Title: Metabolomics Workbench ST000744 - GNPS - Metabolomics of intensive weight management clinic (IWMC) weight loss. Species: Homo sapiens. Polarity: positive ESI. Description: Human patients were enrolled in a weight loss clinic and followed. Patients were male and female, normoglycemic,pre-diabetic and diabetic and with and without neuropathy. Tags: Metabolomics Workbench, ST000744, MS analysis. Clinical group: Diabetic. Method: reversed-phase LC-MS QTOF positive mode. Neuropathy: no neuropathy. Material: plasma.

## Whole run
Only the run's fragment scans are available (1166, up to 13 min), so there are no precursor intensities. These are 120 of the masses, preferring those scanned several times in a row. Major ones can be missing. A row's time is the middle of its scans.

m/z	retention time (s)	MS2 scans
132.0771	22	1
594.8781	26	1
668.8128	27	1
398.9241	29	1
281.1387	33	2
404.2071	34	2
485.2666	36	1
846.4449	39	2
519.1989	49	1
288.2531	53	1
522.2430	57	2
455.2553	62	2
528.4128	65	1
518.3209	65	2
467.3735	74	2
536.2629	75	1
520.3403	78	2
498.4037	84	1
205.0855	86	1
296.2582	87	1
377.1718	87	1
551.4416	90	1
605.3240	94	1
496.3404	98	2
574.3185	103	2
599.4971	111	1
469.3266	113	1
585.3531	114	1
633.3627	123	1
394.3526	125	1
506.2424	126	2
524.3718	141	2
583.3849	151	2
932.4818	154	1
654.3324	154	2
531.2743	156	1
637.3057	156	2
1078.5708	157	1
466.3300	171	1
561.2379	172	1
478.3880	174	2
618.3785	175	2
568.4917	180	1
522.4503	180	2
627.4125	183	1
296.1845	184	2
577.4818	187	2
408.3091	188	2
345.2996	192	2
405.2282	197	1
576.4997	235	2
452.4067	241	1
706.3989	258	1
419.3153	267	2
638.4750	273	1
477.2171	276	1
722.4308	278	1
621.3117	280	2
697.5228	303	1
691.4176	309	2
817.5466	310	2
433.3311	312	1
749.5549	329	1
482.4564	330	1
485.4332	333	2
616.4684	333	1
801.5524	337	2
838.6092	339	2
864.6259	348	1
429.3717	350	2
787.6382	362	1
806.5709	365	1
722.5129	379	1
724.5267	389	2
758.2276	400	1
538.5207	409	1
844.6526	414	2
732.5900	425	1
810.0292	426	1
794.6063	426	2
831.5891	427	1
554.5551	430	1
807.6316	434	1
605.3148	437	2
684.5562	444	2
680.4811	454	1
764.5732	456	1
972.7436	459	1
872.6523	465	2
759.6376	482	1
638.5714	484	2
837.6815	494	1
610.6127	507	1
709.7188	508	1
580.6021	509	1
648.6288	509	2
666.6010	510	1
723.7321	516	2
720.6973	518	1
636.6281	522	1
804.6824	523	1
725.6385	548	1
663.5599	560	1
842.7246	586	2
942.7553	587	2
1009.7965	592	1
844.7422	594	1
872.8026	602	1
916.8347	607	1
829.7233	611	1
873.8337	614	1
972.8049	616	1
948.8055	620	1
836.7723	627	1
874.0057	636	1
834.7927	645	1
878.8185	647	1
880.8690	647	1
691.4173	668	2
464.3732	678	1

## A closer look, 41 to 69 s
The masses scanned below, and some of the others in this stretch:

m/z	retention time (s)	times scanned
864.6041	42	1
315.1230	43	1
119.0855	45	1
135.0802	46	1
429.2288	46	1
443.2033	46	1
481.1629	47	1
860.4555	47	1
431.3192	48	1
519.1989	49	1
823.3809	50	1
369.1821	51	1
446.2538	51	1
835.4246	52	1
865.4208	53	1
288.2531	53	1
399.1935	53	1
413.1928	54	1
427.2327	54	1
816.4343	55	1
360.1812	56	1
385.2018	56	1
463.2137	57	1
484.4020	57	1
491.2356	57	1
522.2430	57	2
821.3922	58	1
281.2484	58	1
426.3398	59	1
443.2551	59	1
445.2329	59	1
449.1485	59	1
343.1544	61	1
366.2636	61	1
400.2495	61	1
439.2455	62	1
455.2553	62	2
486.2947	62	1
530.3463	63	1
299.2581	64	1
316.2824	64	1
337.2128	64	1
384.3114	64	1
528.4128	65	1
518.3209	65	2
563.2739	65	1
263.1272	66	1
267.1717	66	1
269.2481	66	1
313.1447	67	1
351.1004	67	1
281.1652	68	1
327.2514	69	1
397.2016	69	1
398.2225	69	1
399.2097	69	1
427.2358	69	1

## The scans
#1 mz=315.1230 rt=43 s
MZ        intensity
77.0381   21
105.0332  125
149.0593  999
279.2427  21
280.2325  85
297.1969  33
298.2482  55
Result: Tentative formulas, best first: C18H19O5+ 0.80. If right, neutral C18H18O5, [M+H]+. If C18H19O5+: peaks explained: 149.0593 C9H9O2+, 105.0332 C7H5O+.

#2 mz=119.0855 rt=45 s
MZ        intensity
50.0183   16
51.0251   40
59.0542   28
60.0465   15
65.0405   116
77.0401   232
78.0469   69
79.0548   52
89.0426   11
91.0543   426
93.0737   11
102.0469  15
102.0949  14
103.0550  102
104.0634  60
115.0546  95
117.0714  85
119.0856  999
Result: Ion formula probably C9H11+. Possibly formed in the source. (p = 0.82).
Annotated peaks:
  m/z 119.0856 precursor
  m/z 103.0550 C8H7+ (CH4 lost)
  m/z 91.0543 C7H7+ (C2H4 lost)
  m/z 79.0548 C6H7+ (C3H4 lost)
  m/z 78.0469 C6H6+•

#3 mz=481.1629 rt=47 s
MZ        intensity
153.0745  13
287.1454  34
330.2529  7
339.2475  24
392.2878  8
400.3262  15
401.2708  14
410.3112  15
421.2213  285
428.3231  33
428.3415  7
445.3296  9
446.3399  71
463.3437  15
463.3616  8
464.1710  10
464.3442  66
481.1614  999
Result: Ion formula probably C25H30KO7+. Another ion of the same compound would help confirm this.

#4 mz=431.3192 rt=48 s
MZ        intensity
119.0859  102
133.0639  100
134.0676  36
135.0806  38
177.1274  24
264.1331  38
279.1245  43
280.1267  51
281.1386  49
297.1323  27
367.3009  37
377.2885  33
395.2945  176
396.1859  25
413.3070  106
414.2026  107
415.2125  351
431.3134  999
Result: Composition C27H43O4+; not identified further.

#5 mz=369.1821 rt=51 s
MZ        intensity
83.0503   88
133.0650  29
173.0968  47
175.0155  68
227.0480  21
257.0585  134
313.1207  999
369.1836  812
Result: Tentative formulas, best first: C19H30O5P+ 0.52. If right, neutral C19H29O5P, [M+H]+. If C19H30O5P+: fragment formulas: 313.1207 C15H22O5P+, 257.0585 C11H14O5P+, 175.0155 C6H8O4P+, 173.0968 C12H13O+. Neutral losses: C4H8 to 313.1207.

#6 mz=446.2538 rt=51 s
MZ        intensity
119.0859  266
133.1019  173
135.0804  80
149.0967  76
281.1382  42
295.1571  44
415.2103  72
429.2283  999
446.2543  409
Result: Tentative formulas, best first: C25H36NO6+ 0.78. If right, neutral C25H32O6, [M+NH4]+. If C25H36NO6+: assigned product ions: 429.2283 C25H33O6+, 415.2103 C24H31O6+, 281.1382 C15H21O5+, 149.0967 C10H13O+, 135.0804 C9H11O+, 133.1019 C10H13+, 119.0859 C9H11+. Neutral losses: NH3 to 429.2283.

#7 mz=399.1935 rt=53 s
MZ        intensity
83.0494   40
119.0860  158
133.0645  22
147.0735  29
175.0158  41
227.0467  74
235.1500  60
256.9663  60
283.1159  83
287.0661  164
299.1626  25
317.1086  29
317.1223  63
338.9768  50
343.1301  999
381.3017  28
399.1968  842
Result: Neutral losses: C4H8 to 343.1301. By mass alone: 119.0860 C9H11+.

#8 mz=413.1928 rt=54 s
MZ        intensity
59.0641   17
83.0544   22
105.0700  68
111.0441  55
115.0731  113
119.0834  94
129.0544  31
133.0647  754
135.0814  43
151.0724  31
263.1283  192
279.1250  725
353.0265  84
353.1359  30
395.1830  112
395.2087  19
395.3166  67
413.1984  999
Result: Neutral losses: H2O to 395.1830. By mass alone: 135.0814 C9H11O+, 105.0700 C8H9+.

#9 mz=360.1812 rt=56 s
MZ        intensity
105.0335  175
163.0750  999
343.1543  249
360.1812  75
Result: [M+NH4]+ of C20H22O5; a weak lead is Di(propylene glycol) dibenzoate, CC(COCC(C)OC(=O)c1ccccc1)OC(=O)c1ccccc1 or something close to it. (p = 0.58).
Annotated peaks:
  m/z 360.1812 precursor
  m/z 343.1543 C20H23O5+ (NH3 lost)
  m/z 163.0750 C10H11O2+
  m/z 105.0335 C7H5O+
Candidates for C20H22O5 [M+NH4]+, with the chance of each:
  Di(propylene glycol) dibenzoate, CC(COCC(C)OC(=O)c1ccccc1)OC(=O)c1ccccc1, p=0.40
  3-(3-benzoyloxypropoxy)propyl benzoate, O=C(OCCCOCCCOC(=O)c1ccccc1)c1ccccc1, p=0.08
  2-(2-benzoyloxypropoxy)propyl benzoate, CC(COC(=O)c1ccccc1)OCC(C)OC(=O)c1ccccc1, p=0.04
  2-(1-benzoyloxypropan-2-yloxy)propyl benzoate, CC(COC(=O)c1ccccc1)OC(C)COC(=O)c1ccccc1, p=0.03
  something else, p=0.45

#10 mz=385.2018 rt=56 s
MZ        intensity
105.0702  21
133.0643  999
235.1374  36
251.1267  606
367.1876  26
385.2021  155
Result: Ion C23H29O5+, likely [M+H]+ of C23H28O5; structure open. (p = 0.86).
Annotated peaks:
  m/z 385.2021 precursor
  m/z 251.1267 C14H19O4+
  m/z 133.0643 C9H9O+

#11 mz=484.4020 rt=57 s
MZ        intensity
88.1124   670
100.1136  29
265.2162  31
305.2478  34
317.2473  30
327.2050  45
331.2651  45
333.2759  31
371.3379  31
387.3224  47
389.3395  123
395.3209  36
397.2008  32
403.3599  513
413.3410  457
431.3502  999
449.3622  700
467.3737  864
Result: Ion formula probably C28H54NO5+. (p = 0.69).
Annotated peaks:
  m/z 467.3737 C28H51O5+ (NH3 lost)
  m/z 449.3622 C28H49O4+ (H2O + NH3 lost)
  m/z 431.3502 C28H47O3+ (2 H2O + NH3 lost)
  m/z 413.3410 C28H45O2+
  m/z 389.3395 C26H45O2+

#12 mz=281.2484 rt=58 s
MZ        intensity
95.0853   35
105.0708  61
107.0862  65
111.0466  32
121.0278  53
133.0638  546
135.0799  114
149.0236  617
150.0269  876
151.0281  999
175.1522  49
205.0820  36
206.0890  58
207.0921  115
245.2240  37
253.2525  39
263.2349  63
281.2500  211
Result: By mass alone: 107.0862 C8H11+.

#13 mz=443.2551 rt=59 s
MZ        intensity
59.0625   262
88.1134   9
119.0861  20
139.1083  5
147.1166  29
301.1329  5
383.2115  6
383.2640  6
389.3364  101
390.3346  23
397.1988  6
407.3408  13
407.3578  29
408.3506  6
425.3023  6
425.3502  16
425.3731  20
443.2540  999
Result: By mass alone: 147.1166 C11H15+, 119.0861 C9H11+.

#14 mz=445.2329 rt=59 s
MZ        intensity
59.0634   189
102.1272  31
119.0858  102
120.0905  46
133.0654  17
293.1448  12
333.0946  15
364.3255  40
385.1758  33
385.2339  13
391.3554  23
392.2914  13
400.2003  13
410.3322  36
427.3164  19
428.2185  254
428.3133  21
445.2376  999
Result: By mass alone: 119.0858 C9H11+, 102.1272 C6H16N+.

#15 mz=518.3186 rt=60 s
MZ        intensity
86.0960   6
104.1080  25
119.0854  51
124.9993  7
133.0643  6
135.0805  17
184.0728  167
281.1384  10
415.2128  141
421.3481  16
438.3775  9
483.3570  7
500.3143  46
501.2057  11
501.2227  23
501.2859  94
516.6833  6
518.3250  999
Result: By mass alone: 119.0854 C9H11+, 104.1080 C5H14NO+.

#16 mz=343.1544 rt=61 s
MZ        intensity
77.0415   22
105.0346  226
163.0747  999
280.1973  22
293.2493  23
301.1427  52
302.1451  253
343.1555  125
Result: Tentative formulas, best first: C20H23O5+ 0.75. If C20H23O5+: assigned ions: 301.1427 C18H21O4+, 163.0747 C10H11O2+, 105.0346 C7H5O+.

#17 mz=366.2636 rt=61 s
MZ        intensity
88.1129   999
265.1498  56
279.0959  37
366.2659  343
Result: Ion formula probably C21H36NO4+. (p = 0.85).
Annotated peaks:
  m/z 366.2659 precursor
  m/z 88.1129 C5H14N+
Candidates for C21H35NO4 [M+H]+, with the chance of each:
  CCCCCCCCCCCCNC(Cc1ccc(O)c(O)c1)C(=O)O, p=0.05
  something else, p=0.95

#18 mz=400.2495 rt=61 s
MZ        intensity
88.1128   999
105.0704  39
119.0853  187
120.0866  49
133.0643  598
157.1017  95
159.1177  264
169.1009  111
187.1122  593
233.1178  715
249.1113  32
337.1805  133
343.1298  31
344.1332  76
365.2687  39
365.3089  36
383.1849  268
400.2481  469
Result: Tentative formulas, best first: C24H34NO4+ 0.66. If right, neutral C24H33NO4, [M+H]+. If C24H34NO4+: fragment formulas: 337.1805 C22H25O3+, 233.1178 C14H17O3+, 187.1122 C13H15O+, 169.1009 C13H13+, 159.1177 C12H15+, 157.1017 C12H13+, 133.0643 C9H9O+, 119.0853 C9H11+, 88.1128 C5H14N+.

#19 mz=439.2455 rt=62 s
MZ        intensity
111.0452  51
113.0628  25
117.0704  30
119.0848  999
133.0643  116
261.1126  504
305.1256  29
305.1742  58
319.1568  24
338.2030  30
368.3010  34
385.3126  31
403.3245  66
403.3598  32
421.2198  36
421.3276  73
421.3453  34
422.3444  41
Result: Ion formula probably C27H35O5+. (p = 0.57).
Annotated peaks:
  m/z 305.1742 C18H25O4+
  m/z 261.1126 C15H17O4+
  m/z 133.0643 C9H9O+
  m/z 119.0848 C9H11+

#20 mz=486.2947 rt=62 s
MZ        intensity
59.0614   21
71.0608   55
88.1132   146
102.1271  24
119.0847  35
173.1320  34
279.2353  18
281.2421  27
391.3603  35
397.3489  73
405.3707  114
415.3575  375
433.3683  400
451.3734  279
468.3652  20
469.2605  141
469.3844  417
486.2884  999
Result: By mass alone: 173.1320 C13H17+, 119.0847 C9H11+, 102.1271 C6H16N+, 71.0608 C3H7N2+, 59.0614 C2H7N2+.

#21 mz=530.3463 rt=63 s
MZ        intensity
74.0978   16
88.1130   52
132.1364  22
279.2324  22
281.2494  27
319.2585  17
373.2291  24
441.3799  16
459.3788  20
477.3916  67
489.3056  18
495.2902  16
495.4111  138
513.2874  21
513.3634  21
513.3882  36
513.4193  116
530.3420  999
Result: By mass alone: 88.1130 C5H14N+.

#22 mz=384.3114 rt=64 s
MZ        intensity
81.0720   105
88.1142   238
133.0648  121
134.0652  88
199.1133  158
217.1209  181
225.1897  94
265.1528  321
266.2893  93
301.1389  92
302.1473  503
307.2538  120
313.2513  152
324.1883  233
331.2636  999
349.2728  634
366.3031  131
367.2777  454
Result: Composition C22H42NO4+; not identified further.

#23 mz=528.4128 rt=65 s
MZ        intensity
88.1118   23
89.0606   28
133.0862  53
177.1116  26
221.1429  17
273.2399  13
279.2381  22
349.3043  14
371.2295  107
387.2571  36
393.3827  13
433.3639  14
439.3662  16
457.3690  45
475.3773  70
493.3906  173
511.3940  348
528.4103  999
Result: By mass alone: 133.0862 C6H13O3+, 89.0606 C4H9O2+, 88.1118 C5H14N+.

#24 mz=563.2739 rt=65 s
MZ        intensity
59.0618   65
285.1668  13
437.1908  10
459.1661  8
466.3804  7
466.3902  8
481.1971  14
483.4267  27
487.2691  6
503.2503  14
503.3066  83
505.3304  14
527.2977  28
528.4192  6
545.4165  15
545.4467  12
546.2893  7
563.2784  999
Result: Neutral losses: HCl to 527.2977, C2H4O2 to 503.2503.

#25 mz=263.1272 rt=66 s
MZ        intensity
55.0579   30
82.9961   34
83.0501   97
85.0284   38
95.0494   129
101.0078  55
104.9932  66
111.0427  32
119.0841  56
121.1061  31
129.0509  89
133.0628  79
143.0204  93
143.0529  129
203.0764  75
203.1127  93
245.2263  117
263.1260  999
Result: Ion formula probably C15H19O4+.

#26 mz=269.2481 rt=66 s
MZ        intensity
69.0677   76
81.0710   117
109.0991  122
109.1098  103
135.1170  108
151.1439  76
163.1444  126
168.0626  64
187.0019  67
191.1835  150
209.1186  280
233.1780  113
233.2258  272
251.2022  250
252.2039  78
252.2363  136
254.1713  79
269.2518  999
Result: Neutral losses: 2 H2O to 233.2258.

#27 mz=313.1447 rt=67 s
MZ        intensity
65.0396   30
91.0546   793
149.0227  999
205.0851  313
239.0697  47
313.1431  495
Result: Likely Benzyl butyl phthalate, CCCCOC(=O)c1ccccc1C(=O)OCc1ccccc1 or a close isomer (C19H20O4, [M+H]+). (p = 0.81). Likely class: Benzene and substituted derivatives.
Annotated peaks:
  m/z 313.1431 precursor
  m/z 239.0697 C15H11O3+ (C4H10O lost)
  m/z 205.0851 C12H13O3+
  m/z 149.0227 C8H5O3+
  m/z 91.0546 C7H7+
Candidates for C19H20O4 [M+H]+, with the chance of each:
  Benzyl butyl phthalate, CCCCOC(=O)c1ccccc1C(=O)OCc1ccccc1, p=0.45
  something else, p=0.55

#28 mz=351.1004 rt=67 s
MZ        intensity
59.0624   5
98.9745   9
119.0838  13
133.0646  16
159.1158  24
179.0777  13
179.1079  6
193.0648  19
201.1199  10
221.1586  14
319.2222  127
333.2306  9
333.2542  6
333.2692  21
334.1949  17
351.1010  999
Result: Composition C19H20KO4+; not identified further. Another ion of the same compound would help confirm this.

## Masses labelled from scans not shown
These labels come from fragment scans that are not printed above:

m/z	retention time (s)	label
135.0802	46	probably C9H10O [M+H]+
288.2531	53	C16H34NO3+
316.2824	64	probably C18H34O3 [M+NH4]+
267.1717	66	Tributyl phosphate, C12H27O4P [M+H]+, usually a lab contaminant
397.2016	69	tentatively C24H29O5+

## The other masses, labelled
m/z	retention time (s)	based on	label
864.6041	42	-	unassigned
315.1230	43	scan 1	unassigned
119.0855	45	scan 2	tentatively C9H11+
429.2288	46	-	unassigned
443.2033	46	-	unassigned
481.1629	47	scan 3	tentatively C25H30KO7+
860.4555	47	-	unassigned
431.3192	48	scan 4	probably C27H43O4+
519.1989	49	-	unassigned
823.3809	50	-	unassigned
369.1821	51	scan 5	unassigned
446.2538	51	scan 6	unassigned
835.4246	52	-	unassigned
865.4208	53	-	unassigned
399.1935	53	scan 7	unassigned
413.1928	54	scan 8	unassigned
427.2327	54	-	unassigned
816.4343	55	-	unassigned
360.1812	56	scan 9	tentatively Di(propylene glycol) dibenzoate or an isomer, C20H22O5 [M+NH4]+, usually a lab contaminant
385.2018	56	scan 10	probably C23H28O5 [M+H]+
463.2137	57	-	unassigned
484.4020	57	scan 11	tentatively C28H54NO5+
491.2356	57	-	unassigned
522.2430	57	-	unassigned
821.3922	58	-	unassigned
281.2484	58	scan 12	unassigned
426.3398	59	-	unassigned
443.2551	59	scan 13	unassigned
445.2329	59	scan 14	unassigned
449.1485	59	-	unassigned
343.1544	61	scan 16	unassigned
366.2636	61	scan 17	tentatively C21H36NO4+
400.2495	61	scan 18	unassigned
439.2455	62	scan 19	tentatively C27H35O5+
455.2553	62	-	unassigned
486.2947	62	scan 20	unassigned
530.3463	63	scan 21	unassigned
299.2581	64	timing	probably [M+H]+ of the molecule that gives 316.2824 (C18H34O3)
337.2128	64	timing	probably [M+K]+ of the molecule that gives 316.2824 (C18H34O3)
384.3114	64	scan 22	probably C22H42NO4+
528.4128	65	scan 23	unassigned
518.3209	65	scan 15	unassigned
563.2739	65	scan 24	unassigned
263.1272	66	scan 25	tentatively C15H19O4+
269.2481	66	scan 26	unassigned
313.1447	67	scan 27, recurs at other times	likely Benzyl butyl phthalate or an isomer, C19H20O4 [M+H]+, usually a lab contaminant (perhaps background, or a peak's tail)
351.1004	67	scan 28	probably C19H20KO4+
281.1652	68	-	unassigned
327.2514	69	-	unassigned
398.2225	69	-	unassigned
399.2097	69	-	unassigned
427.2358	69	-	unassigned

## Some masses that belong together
- At 64 s, 3 masses probably come from one molecule, C18H34O3: 316.2824 [M+NH4]+, 299.2581 [M+H]+ and 337.2128 [M+K]+.